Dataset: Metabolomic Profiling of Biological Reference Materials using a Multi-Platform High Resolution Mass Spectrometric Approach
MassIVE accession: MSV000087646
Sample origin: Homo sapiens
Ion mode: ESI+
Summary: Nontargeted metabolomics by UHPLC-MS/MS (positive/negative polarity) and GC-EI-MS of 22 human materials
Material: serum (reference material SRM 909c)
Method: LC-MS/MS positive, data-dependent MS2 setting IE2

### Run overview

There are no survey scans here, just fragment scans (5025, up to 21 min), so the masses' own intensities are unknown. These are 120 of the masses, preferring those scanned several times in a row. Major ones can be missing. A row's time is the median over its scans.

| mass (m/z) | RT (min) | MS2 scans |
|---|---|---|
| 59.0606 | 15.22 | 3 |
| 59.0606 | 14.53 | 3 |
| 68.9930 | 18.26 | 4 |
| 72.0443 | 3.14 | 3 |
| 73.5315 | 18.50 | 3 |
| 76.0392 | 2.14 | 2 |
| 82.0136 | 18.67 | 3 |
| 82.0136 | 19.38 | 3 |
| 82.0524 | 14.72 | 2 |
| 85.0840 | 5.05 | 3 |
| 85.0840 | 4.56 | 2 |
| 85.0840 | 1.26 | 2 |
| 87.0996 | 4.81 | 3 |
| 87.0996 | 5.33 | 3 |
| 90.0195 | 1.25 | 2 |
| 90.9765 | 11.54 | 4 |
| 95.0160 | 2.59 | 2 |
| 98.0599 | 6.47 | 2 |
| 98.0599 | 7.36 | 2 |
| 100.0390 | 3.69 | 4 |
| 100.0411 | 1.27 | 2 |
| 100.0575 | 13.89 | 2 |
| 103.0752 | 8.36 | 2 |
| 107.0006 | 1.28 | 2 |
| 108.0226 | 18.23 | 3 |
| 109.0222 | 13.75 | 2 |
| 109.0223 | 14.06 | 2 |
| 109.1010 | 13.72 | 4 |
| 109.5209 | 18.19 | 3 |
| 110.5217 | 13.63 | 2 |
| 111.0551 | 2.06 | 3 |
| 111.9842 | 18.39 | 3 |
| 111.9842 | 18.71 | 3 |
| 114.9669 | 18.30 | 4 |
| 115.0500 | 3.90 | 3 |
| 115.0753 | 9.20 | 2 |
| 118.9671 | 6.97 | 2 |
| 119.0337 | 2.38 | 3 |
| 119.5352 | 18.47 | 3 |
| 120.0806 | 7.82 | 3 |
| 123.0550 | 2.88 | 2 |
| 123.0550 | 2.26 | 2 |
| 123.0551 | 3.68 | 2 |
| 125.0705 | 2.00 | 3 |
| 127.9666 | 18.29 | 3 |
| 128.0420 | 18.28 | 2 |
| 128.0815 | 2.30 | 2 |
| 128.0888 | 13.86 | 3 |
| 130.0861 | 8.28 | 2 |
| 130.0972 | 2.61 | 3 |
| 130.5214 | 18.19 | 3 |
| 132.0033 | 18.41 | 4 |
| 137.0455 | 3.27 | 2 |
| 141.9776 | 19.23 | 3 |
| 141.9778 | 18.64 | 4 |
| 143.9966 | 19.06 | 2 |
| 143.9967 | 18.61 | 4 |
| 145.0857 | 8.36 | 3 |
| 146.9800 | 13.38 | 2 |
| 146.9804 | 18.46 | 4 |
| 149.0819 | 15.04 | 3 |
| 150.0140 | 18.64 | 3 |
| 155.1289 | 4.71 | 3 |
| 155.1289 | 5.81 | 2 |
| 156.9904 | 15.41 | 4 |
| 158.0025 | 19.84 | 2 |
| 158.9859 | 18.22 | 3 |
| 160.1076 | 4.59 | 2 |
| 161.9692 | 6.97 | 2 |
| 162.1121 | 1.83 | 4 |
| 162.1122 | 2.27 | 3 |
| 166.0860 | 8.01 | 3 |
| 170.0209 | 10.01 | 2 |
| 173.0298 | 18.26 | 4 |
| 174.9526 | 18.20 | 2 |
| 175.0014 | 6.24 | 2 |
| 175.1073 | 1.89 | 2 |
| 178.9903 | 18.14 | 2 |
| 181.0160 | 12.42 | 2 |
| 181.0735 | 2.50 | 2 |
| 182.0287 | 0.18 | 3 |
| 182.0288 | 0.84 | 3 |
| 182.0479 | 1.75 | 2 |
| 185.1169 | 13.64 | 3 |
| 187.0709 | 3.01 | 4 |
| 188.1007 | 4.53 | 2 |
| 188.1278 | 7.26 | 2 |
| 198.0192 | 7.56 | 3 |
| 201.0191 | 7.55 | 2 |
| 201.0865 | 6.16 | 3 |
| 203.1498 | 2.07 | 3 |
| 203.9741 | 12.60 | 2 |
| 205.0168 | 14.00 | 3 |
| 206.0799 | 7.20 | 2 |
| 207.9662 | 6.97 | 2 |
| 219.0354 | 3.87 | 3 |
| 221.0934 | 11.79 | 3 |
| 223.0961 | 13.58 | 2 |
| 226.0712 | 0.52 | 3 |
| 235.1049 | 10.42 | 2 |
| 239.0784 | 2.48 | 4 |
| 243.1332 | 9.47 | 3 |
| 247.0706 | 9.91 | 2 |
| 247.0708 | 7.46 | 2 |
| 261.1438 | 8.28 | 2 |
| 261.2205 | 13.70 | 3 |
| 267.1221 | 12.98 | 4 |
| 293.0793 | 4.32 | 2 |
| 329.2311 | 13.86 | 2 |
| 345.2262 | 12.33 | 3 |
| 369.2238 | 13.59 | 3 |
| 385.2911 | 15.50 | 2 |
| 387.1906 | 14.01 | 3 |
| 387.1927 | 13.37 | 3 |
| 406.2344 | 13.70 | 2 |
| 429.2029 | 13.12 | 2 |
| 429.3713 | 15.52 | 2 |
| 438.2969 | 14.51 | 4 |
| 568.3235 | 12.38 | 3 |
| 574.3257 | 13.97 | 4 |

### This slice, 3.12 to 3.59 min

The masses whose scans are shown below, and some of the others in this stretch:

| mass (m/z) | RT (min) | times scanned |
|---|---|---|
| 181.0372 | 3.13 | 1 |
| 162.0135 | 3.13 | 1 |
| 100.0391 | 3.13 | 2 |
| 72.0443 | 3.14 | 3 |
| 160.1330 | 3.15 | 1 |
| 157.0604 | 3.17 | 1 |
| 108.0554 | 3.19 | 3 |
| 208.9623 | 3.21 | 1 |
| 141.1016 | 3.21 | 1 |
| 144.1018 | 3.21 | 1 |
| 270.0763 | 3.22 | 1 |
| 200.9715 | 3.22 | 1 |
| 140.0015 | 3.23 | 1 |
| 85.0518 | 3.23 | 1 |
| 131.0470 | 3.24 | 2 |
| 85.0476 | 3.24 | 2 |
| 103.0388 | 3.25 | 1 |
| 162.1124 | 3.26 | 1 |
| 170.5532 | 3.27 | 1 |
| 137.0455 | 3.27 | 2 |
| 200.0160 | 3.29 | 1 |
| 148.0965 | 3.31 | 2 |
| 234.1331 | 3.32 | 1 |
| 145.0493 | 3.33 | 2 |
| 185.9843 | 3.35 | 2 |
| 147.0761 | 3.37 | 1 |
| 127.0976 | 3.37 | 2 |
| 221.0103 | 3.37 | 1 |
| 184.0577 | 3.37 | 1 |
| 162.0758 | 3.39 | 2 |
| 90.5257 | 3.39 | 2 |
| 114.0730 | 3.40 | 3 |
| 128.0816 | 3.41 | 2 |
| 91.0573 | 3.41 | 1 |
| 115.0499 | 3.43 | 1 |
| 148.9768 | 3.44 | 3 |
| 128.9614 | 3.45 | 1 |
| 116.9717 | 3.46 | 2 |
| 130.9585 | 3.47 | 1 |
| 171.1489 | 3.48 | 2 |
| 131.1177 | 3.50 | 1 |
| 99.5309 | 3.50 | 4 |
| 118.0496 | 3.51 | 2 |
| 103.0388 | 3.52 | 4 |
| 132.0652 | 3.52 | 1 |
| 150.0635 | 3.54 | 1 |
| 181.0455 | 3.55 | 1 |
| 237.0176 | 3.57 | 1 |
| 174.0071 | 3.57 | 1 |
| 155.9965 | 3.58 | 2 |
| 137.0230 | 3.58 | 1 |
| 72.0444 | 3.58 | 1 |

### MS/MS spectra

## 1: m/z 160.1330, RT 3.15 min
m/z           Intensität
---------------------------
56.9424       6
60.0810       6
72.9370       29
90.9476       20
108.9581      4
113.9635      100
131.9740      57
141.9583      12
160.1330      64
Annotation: Tentative composition C8H18NO2+. Some main peaks are unassigned, so the spectrum may be mixed.

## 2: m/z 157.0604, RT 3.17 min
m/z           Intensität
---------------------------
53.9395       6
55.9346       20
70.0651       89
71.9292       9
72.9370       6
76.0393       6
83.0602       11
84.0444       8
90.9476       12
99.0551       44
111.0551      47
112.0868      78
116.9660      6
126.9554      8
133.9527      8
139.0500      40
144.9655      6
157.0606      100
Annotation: Likely formula C6H8N2O3 ([M+H]+, ion C6H9N2O3+). (p = 0.84).
Assigned peaks:
  157.0606: precursor
  139.0500: C6H7N2O2+ (loss of H2O)
  111.0551: C5H7N2O+ (loss of CH2O2)
  99.0551: C4H7N2O+ (loss of C2H2O2)
  84.0444: C4H6NO+ (loss of C2H3NO2)
  83.0602: C4H7N2+ (loss of C2H2O3)
  76.0393: C2H6NO2+ (loss of C4H3NO)
  70.0651: C4H8N+ (loss of C2HNO3)

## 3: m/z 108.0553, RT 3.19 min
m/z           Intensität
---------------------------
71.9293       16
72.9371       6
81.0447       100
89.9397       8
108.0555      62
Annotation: Likely formula C5H5N3 ([M+H]+, ion C5H6N3+). (p = 0.89).
Possible structures for C5H5N3 [M+H]+ (probability):
  2-(1H-pyrazol-5-yl)acetonitrile, N#CCc1ccn[nH]1: 0.07
  2-(1H-imidazol-5-yl)acetonitrile, N#CCc1cnc[nH]1: 0.07
  other: 0.86
Assigned peaks:
  108.0555: precursor
  81.0447: C4H5N2+ (loss of HCN)

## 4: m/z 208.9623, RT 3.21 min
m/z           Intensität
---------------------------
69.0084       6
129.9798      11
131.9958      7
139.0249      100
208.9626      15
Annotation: Likely formula C4H2Cl2N4O2 ([M+H]+, ion C4H3Cl2N4O2+). (p = 0.83).
Possible structures for C4H2Cl2N4O2 [M+H]+ (probability):
  4,6-dichloro-1,6a-dihydroimidazo[4,5-d]imidazole-2,5-dione, O=C1N=C2C(N1)N(Cl)C(=O)N2Cl: 0.47
  other: 0.53
Assigned peaks:
  208.9626: precursor
  139.0249: C4H3N4O2+ (loss of Cl2)
  131.9958: C3H3ClN3O+ (loss of CClNO)
  129.9798: C3HClN3O+ (loss of CH2ClNO)
  69.0084: C2HN2O+

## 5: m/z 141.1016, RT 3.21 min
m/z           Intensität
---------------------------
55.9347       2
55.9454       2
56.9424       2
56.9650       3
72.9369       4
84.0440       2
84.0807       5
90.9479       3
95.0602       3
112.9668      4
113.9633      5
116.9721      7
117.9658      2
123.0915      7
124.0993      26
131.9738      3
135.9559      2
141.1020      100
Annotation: Tentative composition C7H13N2O+. (p = 0.85).
Assigned peaks:
  141.1020: precursor
  123.0915: C7H11N2+ (loss of H2O)
  95.0602: C5H7N2+ (loss of C2H6O)
  84.0807: C5H10N+ (loss of C2H3NO)
  84.0440: C4H6NO+ (loss of C3H7N)

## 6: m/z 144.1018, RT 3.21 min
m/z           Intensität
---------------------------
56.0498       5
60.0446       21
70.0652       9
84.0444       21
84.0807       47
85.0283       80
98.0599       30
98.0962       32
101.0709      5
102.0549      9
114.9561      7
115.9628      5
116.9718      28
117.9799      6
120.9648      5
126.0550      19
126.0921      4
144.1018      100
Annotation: Composition C7H14NO2+; not identified further. (p = 1.00).
Assigned peaks:
  144.1018: precursor
  126.0921: C7H12NO+ (loss of H2O)
  102.0549: C4H8NO2+ (loss of C3H6)
  98.0962: C6H12N+ (loss of CH2O2)
  98.0599: C5H8NO+ (loss of C2H6O)
  85.0283: C4H5O2+ (loss of C3H9N)
  84.0807: C5H10N+ (loss of C2H4O2)
  84.0444: C4H6NO+ (loss of C3H8O)
  70.0652: C4H8N+ (loss of C3H6O2)
  60.0446: C2H6NO+ (loss of C5H8O)
  56.0498: C3H6N+ (loss of C4H8O2)

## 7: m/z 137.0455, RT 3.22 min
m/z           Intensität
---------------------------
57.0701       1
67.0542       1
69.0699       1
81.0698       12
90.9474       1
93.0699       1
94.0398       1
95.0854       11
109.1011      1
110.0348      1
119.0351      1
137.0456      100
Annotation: Likely formula C5H4N4O ([M+H]+, ion C5H5N4O+).

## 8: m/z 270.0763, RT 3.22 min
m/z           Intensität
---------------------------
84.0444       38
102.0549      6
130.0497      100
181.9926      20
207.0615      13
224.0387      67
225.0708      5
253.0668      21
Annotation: By mass alone: 130.0497 C5H8NO3+, 102.0549 C4H8NO2+, 84.0444 C4H6NO+. Commonly read as 84.0444 (glutamate or glutamine fragment), though other structures fit. Formula: undetermined. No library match.

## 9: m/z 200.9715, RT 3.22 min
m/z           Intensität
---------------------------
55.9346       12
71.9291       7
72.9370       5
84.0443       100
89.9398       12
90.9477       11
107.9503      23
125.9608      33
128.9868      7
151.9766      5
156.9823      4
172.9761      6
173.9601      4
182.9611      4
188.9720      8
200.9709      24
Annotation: Reads as inorganic or metal-containing ion. (p = 0.80)

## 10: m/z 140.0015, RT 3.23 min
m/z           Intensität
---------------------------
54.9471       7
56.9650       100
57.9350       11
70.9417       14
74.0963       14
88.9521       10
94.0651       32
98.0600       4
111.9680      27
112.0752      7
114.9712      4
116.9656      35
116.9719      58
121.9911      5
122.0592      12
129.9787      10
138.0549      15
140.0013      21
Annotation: Reads as inorganic or metal-containing ion. (p = 0.80)

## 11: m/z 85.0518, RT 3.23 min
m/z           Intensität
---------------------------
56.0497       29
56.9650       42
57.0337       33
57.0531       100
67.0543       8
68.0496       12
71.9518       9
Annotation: By mass alone: 68.0496 C4H6N+, 57.0337 C3H5O+, 56.0497 C3H6N+. Formula: undetermined. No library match.

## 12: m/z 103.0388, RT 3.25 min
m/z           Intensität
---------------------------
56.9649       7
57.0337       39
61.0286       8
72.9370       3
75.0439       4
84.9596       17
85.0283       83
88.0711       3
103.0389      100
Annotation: Likely formula C4H6O3 ([M+H]+, ion C4H7O3+). (p = 0.97).
Possible structures for C4H6O3 [M+H]+ (probability):
  Acetoacetic acid, CC(=O)CC(=O)O: 0.04
  O=C1CC(O)CO1: 0.04
  3,4-dihydroxybut-3-en-2-one, CC(=O)C(O)=CO: 0.04
  other: 0.88
Assigned peaks:
  103.0389: precursor
  85.0283: C4H5O2+ (loss of H2O)
  75.0439: C3H7O2+ (loss of CO)
  61.0286: C2H5O2+ (loss of C2H2O)
  57.0337: C3H5O+ (loss of CH2O2)

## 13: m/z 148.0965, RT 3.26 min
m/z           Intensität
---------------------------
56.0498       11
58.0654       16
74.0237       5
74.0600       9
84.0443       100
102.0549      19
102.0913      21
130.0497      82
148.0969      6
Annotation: Composition C6H14NO3+; not identified further. (p = 1.00). Likely class: Carboxylic acids and derivatives.
Assigned peaks:
  148.0969: precursor
  102.0913: C5H12NO+ (loss of CH2O2)
  102.0549: C4H8NO2+ (loss of C2H6O)
  84.0443: C4H6NO+
  74.0600: C3H8NO+ (loss of C3H6O2)
  74.0237: C2H4NO2+ (loss of C4H10O)
  58.0654: C3H8N+ (loss of C3H6O3)
  56.0498: C3H6N+ (loss of C3H8O3)

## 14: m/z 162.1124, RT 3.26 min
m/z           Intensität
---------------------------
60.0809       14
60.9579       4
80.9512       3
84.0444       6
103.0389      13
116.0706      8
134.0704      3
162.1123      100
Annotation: Composition C7H16NO3+; not identified further. (p = 1.00).
Assigned peaks:
  162.1123: precursor
  116.0706: C5H10NO2+ (loss of C2H6O)
  103.0389: C4H7O3+ (loss of C3H9N)
  84.0444: C4H6NO+
  60.0809: C3H10N+

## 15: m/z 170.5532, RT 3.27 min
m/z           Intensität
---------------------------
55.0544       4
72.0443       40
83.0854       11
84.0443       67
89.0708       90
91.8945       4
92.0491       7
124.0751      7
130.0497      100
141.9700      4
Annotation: Formula: undetermined. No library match.

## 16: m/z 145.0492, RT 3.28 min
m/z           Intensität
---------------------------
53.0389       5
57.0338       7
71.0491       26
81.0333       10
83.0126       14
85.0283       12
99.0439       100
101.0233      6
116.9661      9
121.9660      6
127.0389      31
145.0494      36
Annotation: Level 3: related to the [M+H-H2O]+ ion of Monomethyl glutaric acid, COC(=O)CCCC(=O)O, with +O (+15.9949 Da). That gives C6H9O4+. The formula is firmer than the structure.
Assigned peaks:
  145.0494: precursor
  127.0389: C6H7O3+ (loss of H2O)
  101.0233: C4H5O3+ (loss of C2H4O)
  99.0439: C5H7O2+ (loss of CH2O2)
  85.0283: C4H5O2+ (loss of C2H4O2)
  81.0333: C5H5O+ (loss of CH2O2 + H2O)
  71.0491: C4H7O+ (loss of C2H2O3)
  57.0338: C3H5O+ (loss of C3H4O3)
  53.0389: C4H5+ (loss of C2H4O4)

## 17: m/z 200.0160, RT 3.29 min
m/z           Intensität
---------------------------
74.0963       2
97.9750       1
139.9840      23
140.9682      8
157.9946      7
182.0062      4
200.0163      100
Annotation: Precursor loses H2O to 182.0062. Formula: undetermined. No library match.

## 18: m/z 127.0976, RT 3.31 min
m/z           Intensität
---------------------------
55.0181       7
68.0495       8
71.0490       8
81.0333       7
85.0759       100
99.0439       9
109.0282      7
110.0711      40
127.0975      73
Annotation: Likely formula C5H10N4 ([M+H]+, ion C5H11N4+). (p = 0.91).
Possible structures for C5H10N4 [M+H]+ (probability):
  2-(3-cyanopropyl)guanidine, N#CCCCN=C(N)N: 0.32
  N=C(N)N1CCCC1=N (in silico): 0.06
  5-methyl-4,5-dihydropyrimidine-2,6-diamine, CC1CN=C(N)N=C1N: 0.04
  other: 0.58
Assigned peaks:
  127.0975: precursor
  110.0711: C5H8N3+ (loss of NH3)
  85.0759: C4H9N2+ (loss of CH2N2)
  68.0495: C4H6N+ (loss of CH5N3)

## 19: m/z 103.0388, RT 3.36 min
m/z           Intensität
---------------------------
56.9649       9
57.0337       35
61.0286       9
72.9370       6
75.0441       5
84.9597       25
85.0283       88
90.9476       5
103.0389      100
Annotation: Likely formula C4H6O3 ([M+H]+, ion C4H7O3+). (p = 0.98).
Possible structures for C4H6O3 [M+H]+ (probability):
  Acetoacetic acid, CC(=O)CC(=O)O: 0.04
  O=C1CC(O)CO1: 0.04
  3,4-dihydroxybut-3-en-2-one, CC(=O)C(O)=CO: 0.04
  other: 0.88
Assigned peaks:
  103.0389: precursor
  85.0283: C4H5O2+ (loss of H2O)
  75.0441: C3H7O2+ (loss of CO)
  61.0286: C2H5O2+ (loss of C2H2O)
  57.0337: C3H5O+ (loss of CH2O2)

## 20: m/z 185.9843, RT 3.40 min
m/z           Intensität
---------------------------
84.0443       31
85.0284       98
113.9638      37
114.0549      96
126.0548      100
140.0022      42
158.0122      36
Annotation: Reads as iron adduct ion (FeC5H8NO3+). This scan alone may not settle the call. (p = 0.89)

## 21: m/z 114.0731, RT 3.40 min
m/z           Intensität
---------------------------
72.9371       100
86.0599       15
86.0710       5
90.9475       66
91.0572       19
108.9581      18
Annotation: Formula: undetermined. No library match.

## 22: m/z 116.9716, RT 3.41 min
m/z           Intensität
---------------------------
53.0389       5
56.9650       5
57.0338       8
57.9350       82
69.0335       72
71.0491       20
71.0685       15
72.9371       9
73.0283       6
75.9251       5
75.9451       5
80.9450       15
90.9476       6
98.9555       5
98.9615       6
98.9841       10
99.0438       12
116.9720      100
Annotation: Reads as inorganic or metal-containing ion. This scan alone may not settle the call. (p = 0.78)

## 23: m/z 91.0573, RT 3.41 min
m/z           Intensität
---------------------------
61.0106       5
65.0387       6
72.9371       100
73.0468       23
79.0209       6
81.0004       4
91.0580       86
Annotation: Precursor loses H2O to 73.0468. Formula: undetermined. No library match.

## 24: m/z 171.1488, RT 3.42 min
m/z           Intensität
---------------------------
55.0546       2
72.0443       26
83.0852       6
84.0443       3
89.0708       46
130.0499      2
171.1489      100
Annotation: Likely formula C9H18N2O ([M+H]+, ion C9H19N2O+). (p = 0.90).
Possible structures for C9H18N2O [M+H]+ (probability):
  3-Cyclohexyl-1,1-dimethylurea, CN(C)C(=O)NC1CCCCC1: 0.28
  other: 0.72
Assigned peaks:
  171.1489: precursor
  89.0708: C3H9N2O+ (loss of C6H10)
  84.0443: C4H6NO+ (loss of C5H13N)
  83.0852: C6H11+ (loss of C3H8N2O)
  72.0443: C3H6NO+ (loss of C6H13N)
  55.0546: C4H7+

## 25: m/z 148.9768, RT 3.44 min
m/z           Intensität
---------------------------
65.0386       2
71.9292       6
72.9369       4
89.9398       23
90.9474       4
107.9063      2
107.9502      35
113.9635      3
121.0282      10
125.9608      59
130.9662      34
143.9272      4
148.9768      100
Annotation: Reads as inorganic or metal-containing ion. (p = 0.80)

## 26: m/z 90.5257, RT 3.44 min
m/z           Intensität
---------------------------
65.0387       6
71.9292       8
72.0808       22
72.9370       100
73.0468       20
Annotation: Formula: undetermined. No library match.

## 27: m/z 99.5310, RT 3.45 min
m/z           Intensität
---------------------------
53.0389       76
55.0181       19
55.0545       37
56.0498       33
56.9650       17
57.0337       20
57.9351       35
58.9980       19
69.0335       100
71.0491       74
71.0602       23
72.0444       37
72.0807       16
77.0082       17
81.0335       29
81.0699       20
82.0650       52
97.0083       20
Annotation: Formula: undetermined. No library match.

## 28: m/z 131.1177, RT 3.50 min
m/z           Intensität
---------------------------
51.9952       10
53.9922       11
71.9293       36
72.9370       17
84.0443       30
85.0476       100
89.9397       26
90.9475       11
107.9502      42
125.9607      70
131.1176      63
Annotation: Tentative composition C6H15N2O+. Some main peaks are unassigned, so the spectrum may be mixed.

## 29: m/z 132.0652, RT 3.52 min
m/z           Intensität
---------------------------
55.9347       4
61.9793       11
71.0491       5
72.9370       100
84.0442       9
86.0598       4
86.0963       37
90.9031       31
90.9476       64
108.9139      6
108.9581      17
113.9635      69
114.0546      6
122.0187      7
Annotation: Tentative composition C5H10NO3+. Some main peaks are unassigned, so the spectrum may be mixed.

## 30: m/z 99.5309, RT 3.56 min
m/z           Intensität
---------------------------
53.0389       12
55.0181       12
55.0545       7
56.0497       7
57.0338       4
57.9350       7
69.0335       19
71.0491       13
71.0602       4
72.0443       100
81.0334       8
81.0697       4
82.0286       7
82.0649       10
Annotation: Formula: undetermined. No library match.

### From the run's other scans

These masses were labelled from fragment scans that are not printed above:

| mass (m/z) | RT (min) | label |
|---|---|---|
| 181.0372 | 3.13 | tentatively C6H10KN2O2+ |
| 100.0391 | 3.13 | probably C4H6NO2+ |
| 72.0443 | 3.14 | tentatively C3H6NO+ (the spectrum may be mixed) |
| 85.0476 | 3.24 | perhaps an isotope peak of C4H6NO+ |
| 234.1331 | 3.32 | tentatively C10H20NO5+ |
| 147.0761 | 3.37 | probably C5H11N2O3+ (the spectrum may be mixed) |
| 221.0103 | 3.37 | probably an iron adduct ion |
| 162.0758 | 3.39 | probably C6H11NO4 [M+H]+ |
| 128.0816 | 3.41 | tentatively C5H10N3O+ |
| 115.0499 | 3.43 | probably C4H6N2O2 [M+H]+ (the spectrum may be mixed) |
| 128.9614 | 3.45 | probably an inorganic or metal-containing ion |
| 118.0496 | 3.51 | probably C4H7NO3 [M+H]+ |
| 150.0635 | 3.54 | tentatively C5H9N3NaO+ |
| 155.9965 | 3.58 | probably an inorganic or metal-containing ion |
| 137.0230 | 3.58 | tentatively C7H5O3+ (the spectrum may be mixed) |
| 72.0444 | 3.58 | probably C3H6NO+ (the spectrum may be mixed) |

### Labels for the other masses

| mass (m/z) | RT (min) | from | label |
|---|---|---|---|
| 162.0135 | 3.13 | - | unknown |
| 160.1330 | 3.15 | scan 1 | tentatively C8H18NO2+ (the spectrum may be mixed) |
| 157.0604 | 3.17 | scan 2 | probably C6H8N2O3 [M+H]+ |
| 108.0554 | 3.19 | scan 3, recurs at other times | probably C5H5N3 [M+H]+ (perhaps background, or a peak's tail) |
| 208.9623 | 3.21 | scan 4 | probably C4H2Cl2N4O2 [M+H]+ |
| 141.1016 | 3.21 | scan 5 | tentatively C7H13N2O+ |
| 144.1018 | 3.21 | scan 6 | C7H14NO2+ |
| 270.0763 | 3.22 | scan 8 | unknown |
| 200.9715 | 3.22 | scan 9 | probably an inorganic or metal-containing ion |
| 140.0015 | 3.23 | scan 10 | probably an inorganic or metal-containing ion |
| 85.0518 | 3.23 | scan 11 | unknown |
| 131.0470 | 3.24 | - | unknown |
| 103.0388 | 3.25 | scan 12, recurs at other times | probably C4H6O3 [M+H]+ (perhaps background, or a peak's tail) |
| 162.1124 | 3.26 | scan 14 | C7H16NO3+ |
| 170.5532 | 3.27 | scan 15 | unknown |
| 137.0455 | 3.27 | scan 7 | probably C5H4N4O [M+H]+ |
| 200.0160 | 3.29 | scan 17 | unknown |
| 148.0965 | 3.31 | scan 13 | C6H14NO3+ |
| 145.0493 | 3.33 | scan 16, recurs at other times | C6H9O4+ (perhaps background, or a peak's tail) |
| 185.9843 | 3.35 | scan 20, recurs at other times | probably an iron adduct ion (perhaps background, or a peak's tail) |
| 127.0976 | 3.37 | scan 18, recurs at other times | probably C5H10N4 [M+H]+ (perhaps background, or a peak's tail) |
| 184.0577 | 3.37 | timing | probably [M+Na]+ of the molecule that gives 162.0758 (C6H11NO4) |
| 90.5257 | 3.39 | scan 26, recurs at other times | unknown (perhaps background, or a peak's tail) |
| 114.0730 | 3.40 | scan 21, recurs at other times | unknown (perhaps background, or a peak's tail) |
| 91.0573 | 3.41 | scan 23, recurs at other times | unknown (perhaps background, or a peak's tail) |
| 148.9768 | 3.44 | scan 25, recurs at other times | probably an inorganic or metal-containing ion (perhaps background, or a peak's tail) |
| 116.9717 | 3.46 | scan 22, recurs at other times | probably an inorganic or metal-containing ion (perhaps background, or a peak's tail) |
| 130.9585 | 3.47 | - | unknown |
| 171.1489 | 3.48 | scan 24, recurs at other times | probably C9H18N2O [M+H]+ (perhaps background, or a peak's tail) |
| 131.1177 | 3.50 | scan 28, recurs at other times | tentatively C6H15N2O+ (the spectrum may be mixed) (perhaps background, or a peak's tail) |
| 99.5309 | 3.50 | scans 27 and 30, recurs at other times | unknown (perhaps background, or a peak's tail) |
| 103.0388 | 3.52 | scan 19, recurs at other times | probably C4H6O3 [M+H]+ (perhaps background, or a peak's tail) |
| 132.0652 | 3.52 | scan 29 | tentatively C5H10NO3+ (the spectrum may be mixed) |
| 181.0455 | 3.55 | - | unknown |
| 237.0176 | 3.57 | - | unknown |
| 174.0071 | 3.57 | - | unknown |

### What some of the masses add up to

- At 3.39 min, 2 masses probably come from one molecule, C6H11NO4: 162.0758 [M+H]+ and 184.0577 [M+Na]+.